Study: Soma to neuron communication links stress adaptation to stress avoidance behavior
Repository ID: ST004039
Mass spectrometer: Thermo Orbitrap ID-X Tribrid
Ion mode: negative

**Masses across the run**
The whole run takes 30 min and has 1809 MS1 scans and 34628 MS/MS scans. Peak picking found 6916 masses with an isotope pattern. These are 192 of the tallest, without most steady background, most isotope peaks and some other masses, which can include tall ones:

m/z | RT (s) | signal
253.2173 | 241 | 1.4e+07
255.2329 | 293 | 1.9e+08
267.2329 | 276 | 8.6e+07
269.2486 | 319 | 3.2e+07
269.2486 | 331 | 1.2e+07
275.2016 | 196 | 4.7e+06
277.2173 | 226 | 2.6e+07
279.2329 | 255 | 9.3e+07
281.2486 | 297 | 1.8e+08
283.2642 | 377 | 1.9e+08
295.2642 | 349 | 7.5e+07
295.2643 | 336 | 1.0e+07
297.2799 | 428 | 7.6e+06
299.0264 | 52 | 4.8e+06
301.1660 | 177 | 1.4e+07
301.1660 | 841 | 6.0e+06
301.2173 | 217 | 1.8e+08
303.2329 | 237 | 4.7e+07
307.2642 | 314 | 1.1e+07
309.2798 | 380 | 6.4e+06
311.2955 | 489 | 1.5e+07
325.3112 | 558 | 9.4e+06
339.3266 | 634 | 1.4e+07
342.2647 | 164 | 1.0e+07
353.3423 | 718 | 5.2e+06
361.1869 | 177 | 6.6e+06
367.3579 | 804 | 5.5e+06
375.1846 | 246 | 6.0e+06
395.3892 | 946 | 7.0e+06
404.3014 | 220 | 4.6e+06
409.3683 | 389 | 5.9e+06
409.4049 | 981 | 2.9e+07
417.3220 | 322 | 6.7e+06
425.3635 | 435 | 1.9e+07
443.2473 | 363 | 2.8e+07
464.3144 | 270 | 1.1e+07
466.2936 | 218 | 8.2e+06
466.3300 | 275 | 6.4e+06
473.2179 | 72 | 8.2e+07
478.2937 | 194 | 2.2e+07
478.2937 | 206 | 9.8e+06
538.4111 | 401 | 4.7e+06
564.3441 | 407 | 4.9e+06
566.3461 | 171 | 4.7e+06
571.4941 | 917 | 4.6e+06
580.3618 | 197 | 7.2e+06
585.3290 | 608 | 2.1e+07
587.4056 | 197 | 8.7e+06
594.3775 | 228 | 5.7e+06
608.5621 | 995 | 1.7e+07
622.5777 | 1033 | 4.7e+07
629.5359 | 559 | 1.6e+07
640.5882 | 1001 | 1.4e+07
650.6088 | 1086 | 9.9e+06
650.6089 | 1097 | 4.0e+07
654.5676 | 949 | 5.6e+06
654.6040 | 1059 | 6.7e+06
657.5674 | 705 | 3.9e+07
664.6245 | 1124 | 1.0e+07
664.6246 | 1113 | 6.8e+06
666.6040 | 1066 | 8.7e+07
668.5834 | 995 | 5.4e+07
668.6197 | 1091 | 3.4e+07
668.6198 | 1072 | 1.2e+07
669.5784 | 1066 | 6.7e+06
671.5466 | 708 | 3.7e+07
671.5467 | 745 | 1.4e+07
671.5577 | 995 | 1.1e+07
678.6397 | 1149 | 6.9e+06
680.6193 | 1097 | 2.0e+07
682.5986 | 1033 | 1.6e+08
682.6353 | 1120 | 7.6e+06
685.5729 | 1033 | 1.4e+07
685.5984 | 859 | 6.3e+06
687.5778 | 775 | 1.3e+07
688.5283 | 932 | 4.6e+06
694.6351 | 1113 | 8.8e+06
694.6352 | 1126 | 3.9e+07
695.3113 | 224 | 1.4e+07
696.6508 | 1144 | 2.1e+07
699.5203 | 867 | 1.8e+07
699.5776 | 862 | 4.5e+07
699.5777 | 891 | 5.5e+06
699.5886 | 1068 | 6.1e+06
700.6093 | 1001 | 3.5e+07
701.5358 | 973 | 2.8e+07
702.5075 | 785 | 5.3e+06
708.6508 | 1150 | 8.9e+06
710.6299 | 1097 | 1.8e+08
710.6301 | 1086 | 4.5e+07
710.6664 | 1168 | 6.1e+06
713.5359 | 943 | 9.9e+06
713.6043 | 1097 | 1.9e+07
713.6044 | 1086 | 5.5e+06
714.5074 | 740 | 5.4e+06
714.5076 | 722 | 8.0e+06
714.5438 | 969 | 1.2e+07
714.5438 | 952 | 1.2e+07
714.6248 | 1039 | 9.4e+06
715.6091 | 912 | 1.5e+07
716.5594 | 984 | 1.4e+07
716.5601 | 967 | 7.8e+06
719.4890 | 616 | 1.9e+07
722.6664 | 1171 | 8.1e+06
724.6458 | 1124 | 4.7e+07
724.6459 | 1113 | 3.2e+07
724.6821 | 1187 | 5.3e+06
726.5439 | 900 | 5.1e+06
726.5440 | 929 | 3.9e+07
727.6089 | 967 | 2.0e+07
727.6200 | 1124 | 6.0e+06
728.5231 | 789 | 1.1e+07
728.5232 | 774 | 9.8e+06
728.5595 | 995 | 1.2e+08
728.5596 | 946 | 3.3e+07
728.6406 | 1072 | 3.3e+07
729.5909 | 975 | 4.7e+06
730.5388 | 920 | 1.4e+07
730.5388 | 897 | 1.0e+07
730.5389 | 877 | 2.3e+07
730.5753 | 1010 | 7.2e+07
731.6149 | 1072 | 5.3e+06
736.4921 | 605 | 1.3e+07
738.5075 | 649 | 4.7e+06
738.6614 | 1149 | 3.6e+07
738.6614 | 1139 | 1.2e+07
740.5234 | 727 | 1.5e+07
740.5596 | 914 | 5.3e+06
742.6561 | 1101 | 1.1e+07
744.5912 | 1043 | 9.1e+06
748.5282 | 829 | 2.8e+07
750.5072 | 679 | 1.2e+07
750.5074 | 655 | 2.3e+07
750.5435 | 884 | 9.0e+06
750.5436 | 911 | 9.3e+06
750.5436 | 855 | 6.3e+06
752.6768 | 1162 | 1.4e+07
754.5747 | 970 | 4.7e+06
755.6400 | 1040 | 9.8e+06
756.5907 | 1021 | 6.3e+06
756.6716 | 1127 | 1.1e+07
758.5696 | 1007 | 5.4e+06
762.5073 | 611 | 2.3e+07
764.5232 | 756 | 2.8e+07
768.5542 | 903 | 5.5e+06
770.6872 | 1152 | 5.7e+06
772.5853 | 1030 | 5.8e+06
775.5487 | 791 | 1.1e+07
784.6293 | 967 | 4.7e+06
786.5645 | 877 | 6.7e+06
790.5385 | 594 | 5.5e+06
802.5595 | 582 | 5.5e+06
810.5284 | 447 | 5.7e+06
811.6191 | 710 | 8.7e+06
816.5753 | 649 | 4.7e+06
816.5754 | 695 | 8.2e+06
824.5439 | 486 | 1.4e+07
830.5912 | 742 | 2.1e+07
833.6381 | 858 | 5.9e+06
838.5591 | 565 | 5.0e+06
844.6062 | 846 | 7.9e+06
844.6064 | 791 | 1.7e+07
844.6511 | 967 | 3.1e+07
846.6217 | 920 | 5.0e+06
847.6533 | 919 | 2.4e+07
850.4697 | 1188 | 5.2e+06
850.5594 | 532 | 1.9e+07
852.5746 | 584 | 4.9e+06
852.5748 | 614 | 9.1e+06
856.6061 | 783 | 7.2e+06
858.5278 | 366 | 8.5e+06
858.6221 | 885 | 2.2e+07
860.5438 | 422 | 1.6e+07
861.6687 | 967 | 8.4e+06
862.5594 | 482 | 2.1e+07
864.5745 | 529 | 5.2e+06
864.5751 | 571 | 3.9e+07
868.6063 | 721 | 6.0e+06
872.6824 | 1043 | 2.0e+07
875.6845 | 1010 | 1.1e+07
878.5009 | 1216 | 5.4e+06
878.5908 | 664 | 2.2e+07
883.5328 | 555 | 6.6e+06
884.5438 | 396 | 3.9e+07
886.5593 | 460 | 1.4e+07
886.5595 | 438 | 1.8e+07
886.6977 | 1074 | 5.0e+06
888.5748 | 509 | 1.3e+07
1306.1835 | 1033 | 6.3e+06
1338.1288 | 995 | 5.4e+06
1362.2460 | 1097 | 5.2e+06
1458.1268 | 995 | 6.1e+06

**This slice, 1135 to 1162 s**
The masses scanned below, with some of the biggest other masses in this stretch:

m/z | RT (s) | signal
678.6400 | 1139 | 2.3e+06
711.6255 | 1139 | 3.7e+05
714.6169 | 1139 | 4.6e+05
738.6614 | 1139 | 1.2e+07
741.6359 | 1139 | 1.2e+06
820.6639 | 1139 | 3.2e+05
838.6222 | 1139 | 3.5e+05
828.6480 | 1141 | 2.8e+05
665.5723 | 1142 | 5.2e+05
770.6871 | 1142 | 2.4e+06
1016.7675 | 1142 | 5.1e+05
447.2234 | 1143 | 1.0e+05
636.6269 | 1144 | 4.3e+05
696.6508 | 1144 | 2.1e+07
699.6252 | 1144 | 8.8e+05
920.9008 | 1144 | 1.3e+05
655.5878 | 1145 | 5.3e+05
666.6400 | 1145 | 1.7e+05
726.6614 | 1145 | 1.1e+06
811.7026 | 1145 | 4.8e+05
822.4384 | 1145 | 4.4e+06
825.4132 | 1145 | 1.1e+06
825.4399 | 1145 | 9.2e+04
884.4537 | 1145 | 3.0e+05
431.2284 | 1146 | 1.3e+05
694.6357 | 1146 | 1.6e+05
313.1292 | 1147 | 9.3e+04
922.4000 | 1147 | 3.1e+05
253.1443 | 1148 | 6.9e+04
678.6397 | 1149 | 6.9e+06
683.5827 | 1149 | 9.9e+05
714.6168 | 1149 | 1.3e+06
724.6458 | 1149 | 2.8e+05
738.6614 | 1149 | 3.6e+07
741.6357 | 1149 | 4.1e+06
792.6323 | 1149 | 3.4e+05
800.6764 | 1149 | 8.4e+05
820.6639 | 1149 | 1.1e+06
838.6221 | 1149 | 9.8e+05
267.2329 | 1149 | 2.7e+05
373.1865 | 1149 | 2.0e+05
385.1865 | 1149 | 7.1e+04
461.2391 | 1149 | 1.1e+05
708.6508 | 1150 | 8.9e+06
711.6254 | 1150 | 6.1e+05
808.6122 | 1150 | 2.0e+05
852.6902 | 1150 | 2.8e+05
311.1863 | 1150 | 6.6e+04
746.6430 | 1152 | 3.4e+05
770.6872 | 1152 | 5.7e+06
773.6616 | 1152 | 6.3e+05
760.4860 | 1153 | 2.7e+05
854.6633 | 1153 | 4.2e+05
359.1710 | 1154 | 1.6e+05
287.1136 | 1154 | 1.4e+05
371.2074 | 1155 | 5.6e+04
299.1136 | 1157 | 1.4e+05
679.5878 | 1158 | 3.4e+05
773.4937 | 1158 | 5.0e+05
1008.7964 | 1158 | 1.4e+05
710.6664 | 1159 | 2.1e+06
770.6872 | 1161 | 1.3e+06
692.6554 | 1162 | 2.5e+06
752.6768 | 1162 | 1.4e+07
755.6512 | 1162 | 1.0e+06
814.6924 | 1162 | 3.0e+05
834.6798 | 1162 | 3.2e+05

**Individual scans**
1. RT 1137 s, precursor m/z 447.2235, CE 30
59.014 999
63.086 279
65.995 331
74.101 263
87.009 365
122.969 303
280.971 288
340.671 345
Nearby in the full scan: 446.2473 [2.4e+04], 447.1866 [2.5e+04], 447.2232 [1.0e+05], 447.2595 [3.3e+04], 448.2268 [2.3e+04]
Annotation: Tentative composition C21H35O10-. Estimated probability 0.78.
Peaks:
  59.014: C2H3O2-
  87.009: C3H3O3-

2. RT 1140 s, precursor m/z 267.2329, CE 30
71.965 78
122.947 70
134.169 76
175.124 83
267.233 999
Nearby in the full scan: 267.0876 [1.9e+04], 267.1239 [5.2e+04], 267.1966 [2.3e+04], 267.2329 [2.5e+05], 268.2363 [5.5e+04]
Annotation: Ion formula C17H31O2-; adduct and structure open. This scan alone may not settle the call.

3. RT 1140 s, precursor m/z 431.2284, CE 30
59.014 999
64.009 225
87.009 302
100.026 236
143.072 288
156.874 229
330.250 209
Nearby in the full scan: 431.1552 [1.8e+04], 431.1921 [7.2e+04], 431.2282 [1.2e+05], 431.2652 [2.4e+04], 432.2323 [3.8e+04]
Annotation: Tentative composition C21H35O9-. Estimated probability 0.68.
Peaks:
  59.014: C2H3O2-
  87.009: C3H3O3-
  143.072: C7H11O3-

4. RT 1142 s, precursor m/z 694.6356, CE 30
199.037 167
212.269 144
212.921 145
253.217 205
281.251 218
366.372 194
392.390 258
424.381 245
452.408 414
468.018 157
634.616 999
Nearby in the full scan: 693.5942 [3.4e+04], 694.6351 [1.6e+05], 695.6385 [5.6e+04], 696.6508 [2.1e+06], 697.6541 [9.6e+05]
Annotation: Tentative composition C43H84NO5-.

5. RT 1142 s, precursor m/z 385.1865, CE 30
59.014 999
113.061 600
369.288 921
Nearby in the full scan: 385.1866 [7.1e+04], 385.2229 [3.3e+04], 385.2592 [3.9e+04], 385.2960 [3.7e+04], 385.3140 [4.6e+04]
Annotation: Tentative composition C19H29O8-. Estimated probability 0.64. The spectrum may be mixed.
Peaks:
  59.014: C2H3O2-
  113.061: C6H9O2-

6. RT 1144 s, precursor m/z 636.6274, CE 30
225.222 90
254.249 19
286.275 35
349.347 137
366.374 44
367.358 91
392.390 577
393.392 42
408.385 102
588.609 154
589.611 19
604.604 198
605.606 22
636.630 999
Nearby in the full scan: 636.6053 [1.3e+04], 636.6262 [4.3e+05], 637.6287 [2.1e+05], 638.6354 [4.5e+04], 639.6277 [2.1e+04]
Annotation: Ion formula C41H82NO3-; adduct and structure open. Estimated probability 0.97.
Peaks:
  225.222: C15H29O-
  286.275: C17H36NO2-
  349.347: C24H45O-
  366.374: C24H48NO-
  367.358: C24H47O2-
  392.390: C26H50NO-
  408.385: C26H50NO2-
  588.609: C40H78NO- (loss of CH4O2)
  604.604: C40H78NO2- (loss of CH4O)
  636.630: C41H82NO3- precursor

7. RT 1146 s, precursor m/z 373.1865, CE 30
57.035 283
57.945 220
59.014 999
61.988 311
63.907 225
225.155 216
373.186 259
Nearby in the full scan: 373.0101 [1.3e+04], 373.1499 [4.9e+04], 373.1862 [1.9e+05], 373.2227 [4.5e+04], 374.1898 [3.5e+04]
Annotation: Tentative composition C18H29O8-. This scan alone may not settle the call. Estimated probability 0.87.
Peaks:
  57.035: C3H5O-
  59.014: C2H3O2-
  373.186: C18H29O8- precursor

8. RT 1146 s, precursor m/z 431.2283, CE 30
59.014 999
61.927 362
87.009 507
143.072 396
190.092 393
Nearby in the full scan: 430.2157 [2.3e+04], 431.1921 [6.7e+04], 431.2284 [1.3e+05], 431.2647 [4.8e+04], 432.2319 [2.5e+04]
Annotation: Ion formula C21H35O9-; adduct and structure open. This scan alone may not settle the call. Estimated probability 0.91.
Peaks:
  59.014: C2H3O2-
  87.009: C3H3O3-
  143.072: C7H11O3-

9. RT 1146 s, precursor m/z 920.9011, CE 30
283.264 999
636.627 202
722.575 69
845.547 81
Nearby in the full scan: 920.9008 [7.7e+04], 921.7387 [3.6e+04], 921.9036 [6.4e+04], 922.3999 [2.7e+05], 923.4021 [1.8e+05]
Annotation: Tentative composition C59H118NO5-. Estimated probability 0.64. Likely class: Sphingolipids.
Peaks:
  283.264: C18H35O2-

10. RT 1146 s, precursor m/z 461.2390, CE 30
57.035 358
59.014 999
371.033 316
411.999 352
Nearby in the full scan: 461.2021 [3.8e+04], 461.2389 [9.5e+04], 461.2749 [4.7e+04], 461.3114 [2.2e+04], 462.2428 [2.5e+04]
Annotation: Tentative composition C22H37O10-. Estimated probability 0.68. The spectrum may be mixed.
Peaks:
  57.035: C3H5O-
  59.014: C2H3O2-

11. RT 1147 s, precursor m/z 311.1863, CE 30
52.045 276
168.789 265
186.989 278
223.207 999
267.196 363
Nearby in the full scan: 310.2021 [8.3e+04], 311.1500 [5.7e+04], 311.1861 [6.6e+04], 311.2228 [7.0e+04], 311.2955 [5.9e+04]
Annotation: Tentatively COC(C)(C)CCCC(C)CC=C(C(=O)O)C(C)=CC(=O)O (C17H28O5, [M-H]-). Estimated probability 0.52. The spectrum may be mixed.
Ranked candidates for C17H28O5 [M-H]-:
  COC(C)(C)CCCC(C)CC=C(C(=O)O)C(C)=CC(=O)O, p=52%
  5-oxo-2-(1-oxododecan-2-yl)oxolane-2-carboxylic acid, CCCCCCCCCCC(C=O)C1(C(=O)O)CCC(=O)O1, p=6%
  none of these, p=42%
Peaks:
  223.207: C15H27O- (loss of C2O4)
  267.196: C16H27O3- (loss of CO2)

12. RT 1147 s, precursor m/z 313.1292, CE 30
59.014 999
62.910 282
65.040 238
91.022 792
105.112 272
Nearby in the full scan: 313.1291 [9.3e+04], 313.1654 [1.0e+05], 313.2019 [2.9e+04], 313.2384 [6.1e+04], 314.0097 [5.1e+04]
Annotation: Ion formula C15H21O7-; adduct and structure open. Another ion of the same compound would help confirm this. The spectrum may be mixed.

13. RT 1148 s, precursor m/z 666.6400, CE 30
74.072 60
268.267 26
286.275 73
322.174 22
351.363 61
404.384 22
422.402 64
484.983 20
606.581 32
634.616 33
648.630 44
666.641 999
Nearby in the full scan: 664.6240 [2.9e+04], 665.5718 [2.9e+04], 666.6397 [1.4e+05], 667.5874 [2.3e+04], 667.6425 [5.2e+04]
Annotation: Tentatively the lipid Cer 42:0;O3 (C42H85NO4, [M-H]-).

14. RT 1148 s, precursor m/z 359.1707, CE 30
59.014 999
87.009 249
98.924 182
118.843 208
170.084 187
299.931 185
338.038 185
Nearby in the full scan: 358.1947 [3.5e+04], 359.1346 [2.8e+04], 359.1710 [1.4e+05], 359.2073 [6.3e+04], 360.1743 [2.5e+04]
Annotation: Tentative composition C17H27O8-. Estimated probability 0.65.
Peaks:
  59.014: C2H3O2-
  87.009: C3H3O3-

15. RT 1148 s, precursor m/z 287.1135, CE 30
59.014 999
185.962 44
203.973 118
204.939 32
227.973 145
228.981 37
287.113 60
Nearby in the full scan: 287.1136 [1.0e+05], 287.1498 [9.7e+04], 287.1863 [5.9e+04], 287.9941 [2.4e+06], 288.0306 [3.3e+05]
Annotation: Tentative composition C13H19O7-. Estimated probability 0.56. The spectrum may be mixed.
Peaks:
  59.014: C2H3O2-
  287.113: C13H19O7- precursor

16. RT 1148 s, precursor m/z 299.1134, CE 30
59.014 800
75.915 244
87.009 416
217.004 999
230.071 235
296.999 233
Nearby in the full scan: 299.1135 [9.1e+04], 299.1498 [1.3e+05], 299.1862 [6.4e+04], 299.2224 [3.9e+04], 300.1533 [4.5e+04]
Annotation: Tentative composition C14H19O7-. This scan alone may not settle the call. The spectrum may be mixed.

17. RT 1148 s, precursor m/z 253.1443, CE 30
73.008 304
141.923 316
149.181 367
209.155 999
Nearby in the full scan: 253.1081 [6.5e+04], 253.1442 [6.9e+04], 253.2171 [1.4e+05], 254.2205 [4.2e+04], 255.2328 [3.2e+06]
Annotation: Likely formula C14H22O4 ([M-H]-, ion C14H21O4-). Estimated probability 0.82. The spectrum may be mixed.
Ranked candidates for C14H22O4 [M-H]-:
  C=C1C(=O)OC(CCCCCCCC)C1C(=O)O, p=26%
  4-methyl-2-octyl-5-oxo-2H-furan-3-carboxylic acid, CCCCCCCCC1OC(=O)C(C)=C1C(=O)O, p=4%
  none of these, p=70%
Peaks:
  209.155: C13H21O2- (loss of CO2)

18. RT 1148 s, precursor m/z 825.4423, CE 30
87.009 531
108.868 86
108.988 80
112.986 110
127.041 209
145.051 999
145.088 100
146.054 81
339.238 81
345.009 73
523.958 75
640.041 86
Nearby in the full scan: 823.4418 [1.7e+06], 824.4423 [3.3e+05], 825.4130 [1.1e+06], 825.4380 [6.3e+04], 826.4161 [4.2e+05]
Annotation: Formula: undetermined. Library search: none. The spectrum may be mixed.

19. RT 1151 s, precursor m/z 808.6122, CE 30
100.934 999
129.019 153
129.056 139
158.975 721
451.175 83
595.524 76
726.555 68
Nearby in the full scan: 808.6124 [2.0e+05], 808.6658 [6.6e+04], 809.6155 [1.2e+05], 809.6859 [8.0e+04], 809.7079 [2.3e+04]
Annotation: Formula: undetermined. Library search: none.

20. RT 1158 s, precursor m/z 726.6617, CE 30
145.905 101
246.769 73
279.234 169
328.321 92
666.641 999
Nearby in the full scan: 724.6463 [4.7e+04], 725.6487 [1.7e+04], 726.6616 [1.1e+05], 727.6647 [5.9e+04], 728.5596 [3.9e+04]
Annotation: Probably Cer 42:0;O3, C42H85NO4, as [M+CH3COO]-. Estimated probability 0.72.
Peaks:
  279.234: C18H31O2-
  666.641: C42H84NO4- (loss of C2H4O2)

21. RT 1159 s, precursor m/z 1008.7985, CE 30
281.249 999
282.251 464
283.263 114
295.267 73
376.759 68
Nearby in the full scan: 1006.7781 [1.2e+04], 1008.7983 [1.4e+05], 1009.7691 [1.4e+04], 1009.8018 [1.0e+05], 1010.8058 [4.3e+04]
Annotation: Tentative composition C59H111NO9P-. Estimated probability 0.64.
Ranked candidates for C59H112NO9P [M-H]-:
  CCCCCCCCC=CCCCCCCCC(=O)NCCOP(=O)(O)OCC(COC(=O)CCCCCCCCCCCCCCCCC)OC(=O)CCCCC=CCCCCCCCCCCC, p=10%
  CCCCCCCCC=CCCCCCCCC(=O)OCC(COP(=O)(O)OCCNC(=O)CCCCCCCCCCCCCCCCC)OC(=O)CCCCCCCC=CCCCCCCCC, p=6%
  CCCCCCC=CCCCCCCCCCC(=O)NCCOP(=O)(O)OCC(COC(=O)CCCCCCCCCCCCCCCCC)OC(=O)CCCCC=CCCCCCCCCCCC, p=5%
  CCCCCCCCC=CCCCCCCCC(=O)NCCOP(=O)(O)OCC(COC(=O)CCCCCCCCCCCCCCCCC)OC(=O)CCCCCCCC=CCCCCCCCC, p=3%
  none of these, p=76%
Peaks:
  281.249: C18H33O2-

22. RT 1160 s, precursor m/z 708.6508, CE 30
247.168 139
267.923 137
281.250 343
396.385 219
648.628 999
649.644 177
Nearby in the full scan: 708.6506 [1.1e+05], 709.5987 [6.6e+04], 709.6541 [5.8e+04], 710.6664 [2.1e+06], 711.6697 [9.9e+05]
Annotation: Likely formula C42H83NO3 ([M+CH3COO]-, ion C44H86NO5-). Estimated probability 0.97.
Peaks:
  396.385: C25H50NO2-
  648.628: C42H82NO3- (loss of C2H4O2)

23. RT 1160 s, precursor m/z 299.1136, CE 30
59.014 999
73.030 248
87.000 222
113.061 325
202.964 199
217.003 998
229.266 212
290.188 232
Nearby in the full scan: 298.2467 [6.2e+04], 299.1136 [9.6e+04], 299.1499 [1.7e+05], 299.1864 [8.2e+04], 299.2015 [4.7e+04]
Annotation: Tentative composition C14H19O7-. This scan alone may not settle the call. The spectrum may be mixed.

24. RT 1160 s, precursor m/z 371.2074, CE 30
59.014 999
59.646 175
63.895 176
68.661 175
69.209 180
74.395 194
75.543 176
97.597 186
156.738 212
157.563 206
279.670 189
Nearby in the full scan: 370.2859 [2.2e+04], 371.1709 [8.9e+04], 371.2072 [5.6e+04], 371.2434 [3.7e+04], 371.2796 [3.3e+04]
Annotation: Ion formula C19H31O7-; adduct and structure open. This scan alone may not settle the call. Much of the strong signal is not assigned to this ion. The spectrum may be mixed.

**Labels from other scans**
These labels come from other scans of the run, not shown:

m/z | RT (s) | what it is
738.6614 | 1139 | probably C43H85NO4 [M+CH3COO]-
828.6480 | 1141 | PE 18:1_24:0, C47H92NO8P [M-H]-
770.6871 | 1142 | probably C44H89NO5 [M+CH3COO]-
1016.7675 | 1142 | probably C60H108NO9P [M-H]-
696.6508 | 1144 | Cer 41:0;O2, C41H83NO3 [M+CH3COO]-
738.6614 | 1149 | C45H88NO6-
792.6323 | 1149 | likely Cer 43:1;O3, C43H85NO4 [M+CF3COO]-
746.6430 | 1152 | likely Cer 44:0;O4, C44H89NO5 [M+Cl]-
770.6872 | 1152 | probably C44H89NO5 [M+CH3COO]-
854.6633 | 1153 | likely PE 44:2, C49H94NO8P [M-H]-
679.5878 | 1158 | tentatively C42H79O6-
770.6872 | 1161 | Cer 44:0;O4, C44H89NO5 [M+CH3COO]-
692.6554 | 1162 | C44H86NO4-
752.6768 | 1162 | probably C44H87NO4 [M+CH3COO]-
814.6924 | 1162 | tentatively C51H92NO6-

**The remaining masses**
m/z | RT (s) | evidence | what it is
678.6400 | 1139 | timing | probably [M-H]- of the molecule that gives 738.6614 (C43H85NO4)
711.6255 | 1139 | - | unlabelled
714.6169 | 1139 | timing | probably [M+Cl]- of the molecule that gives 738.6614 (C43H85NO4)
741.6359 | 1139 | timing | probably [M+NO3]- of the molecule that gives 738.6614 (C43H85NO4)
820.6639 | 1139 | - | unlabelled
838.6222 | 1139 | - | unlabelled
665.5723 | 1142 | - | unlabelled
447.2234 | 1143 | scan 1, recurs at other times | tentatively C21H35O10- (perhaps background, or a peak's tail)
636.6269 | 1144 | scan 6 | C41H82NO3-
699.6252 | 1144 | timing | probably [M+NO3]- of the molecule that gives 696.6508 (Cer 41:0;O2)
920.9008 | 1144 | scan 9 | tentatively C59H118NO5-
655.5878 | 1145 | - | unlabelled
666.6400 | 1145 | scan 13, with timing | probably [M-H]- of the molecule that gives 726.6614 (likely Cer 42:0;O3)
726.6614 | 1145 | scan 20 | likely Cer 42:0;O3, C42H85NO4 [M+CH3COO]-
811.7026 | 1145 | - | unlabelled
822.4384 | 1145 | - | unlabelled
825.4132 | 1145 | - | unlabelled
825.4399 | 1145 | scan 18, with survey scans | probably an isotope peak of 822.4384
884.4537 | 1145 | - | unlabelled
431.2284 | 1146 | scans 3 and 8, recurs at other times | tentatively C21H35O9- (perhaps background, or a peak's tail)
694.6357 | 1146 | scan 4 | tentatively C43H84NO5-
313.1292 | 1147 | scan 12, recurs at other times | probably C15H21O7- (the spectrum may be mixed) (perhaps background, or a peak's tail)
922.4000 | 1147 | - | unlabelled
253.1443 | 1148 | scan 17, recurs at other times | probably C14H22O4 [M-H]- (the spectrum may be mixed) (perhaps background, or a peak's tail)
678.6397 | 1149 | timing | probably [M-H]- of the molecule that gives 792.6323 (likely Cer 43:1;O3)
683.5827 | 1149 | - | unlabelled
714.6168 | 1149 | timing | probably [M+Cl]- of the molecule that gives 792.6323 (likely Cer 43:1;O3)
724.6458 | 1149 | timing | probably [M+HCOO]- of the molecule that gives 792.6323 (likely Cer 43:1;O3)
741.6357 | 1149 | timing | probably [M+NO3]- of the molecule that gives 792.6323 (likely Cer 43:1;O3)
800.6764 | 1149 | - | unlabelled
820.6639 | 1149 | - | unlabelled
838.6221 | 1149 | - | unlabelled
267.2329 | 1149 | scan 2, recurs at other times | probably C17H31O2- (perhaps background, or a peak's tail)
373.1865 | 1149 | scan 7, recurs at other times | tentatively C18H29O8- (perhaps background, or a peak's tail)
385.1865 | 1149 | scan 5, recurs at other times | tentatively C19H29O8- (the spectrum may be mixed) (perhaps background, or a peak's tail)
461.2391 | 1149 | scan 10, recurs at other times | tentatively C22H37O10- (the spectrum may be mixed) (perhaps background, or a peak's tail)
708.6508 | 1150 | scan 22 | probably C42H83NO3 [M+CH3COO]-
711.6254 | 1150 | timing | probably [M+NO3]- of the molecule that gives 708.6508 (C42H83NO3)
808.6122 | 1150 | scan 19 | unlabelled
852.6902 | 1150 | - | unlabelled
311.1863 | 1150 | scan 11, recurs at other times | tentatively COC(C)(C)CCCC(C)CC=C(C(=O)O)C(C)=CC(=O)O, C17H28O5 [M-H]- (the spectrum may be mixed) (perhaps background, or a peak's tail)
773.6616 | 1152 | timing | probably [M+NO3]- of the molecule that gives 746.6430 (likely Cer 44:0;O4)
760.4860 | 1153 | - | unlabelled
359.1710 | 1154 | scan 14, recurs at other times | tentatively C17H27O8- (perhaps background, or a peak's tail)
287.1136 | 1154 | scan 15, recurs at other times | tentatively C13H19O7- (the spectrum may be mixed) (perhaps background, or a peak's tail)
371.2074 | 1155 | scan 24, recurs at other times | probably C19H31O7- (the spectrum may be mixed) (perhaps background, or a peak's tail)
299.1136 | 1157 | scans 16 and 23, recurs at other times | tentatively C14H19O7- (the spectrum may be mixed) (perhaps background, or a peak's tail)
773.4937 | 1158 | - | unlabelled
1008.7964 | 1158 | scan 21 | tentatively C59H111NO9P-
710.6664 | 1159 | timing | probably [M-H]- of the molecule that gives 770.6872 (Cer 44:0;O4)
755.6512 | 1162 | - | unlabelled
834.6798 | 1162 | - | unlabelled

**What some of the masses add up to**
- At 1139 s, 4 masses probably come from one molecule, C43H85NO4: 738.6614 [M+CH3COO]-, 678.6400 [M-H]-, 714.6169 [M+Cl]- and 741.6359 [M+NO3]-.
- At 1144 s, 2 masses probably come from one molecule, Cer 41:0;O2 (C41H83NO3): 696.6508 [M+CH3COO]- and 699.6252 [M+NO3]-.
- At 1145 s, 2 masses probably come from one molecule, likely Cer 42:0;O3 (C42H85NO4): 726.6614 [M+CH3COO]- and 666.6400 [M-H]-.
- At 1149 s, 5 masses probably come from one molecule, likely Cer 43:1;O3 (C43H85NO4): 792.6323 [M+CF3COO]-, 678.6397 [M-H]-, 724.6458 [M+HCOO]-, 714.6168 [M+Cl]- and 741.6357 [M+NO3]-.
- At 1150 s, 2 masses probably come from one molecule, C42H83NO3: 708.6508 [M+CH3COO]- and 711.6254 [M+NO3]-.
- At 1152 s, 2 masses probably come from one molecule, likely Cer 44:0;O4 (C44H89NO5): 746.6430 [M+Cl]- and 773.6616 [M+NO3]-.
- At 1161 s, 2 masses probably come from one molecule, Cer 44:0;O4 (C44H89NO5): 770.6872 [M+CH3COO]- and 710.6664 [M-H]-.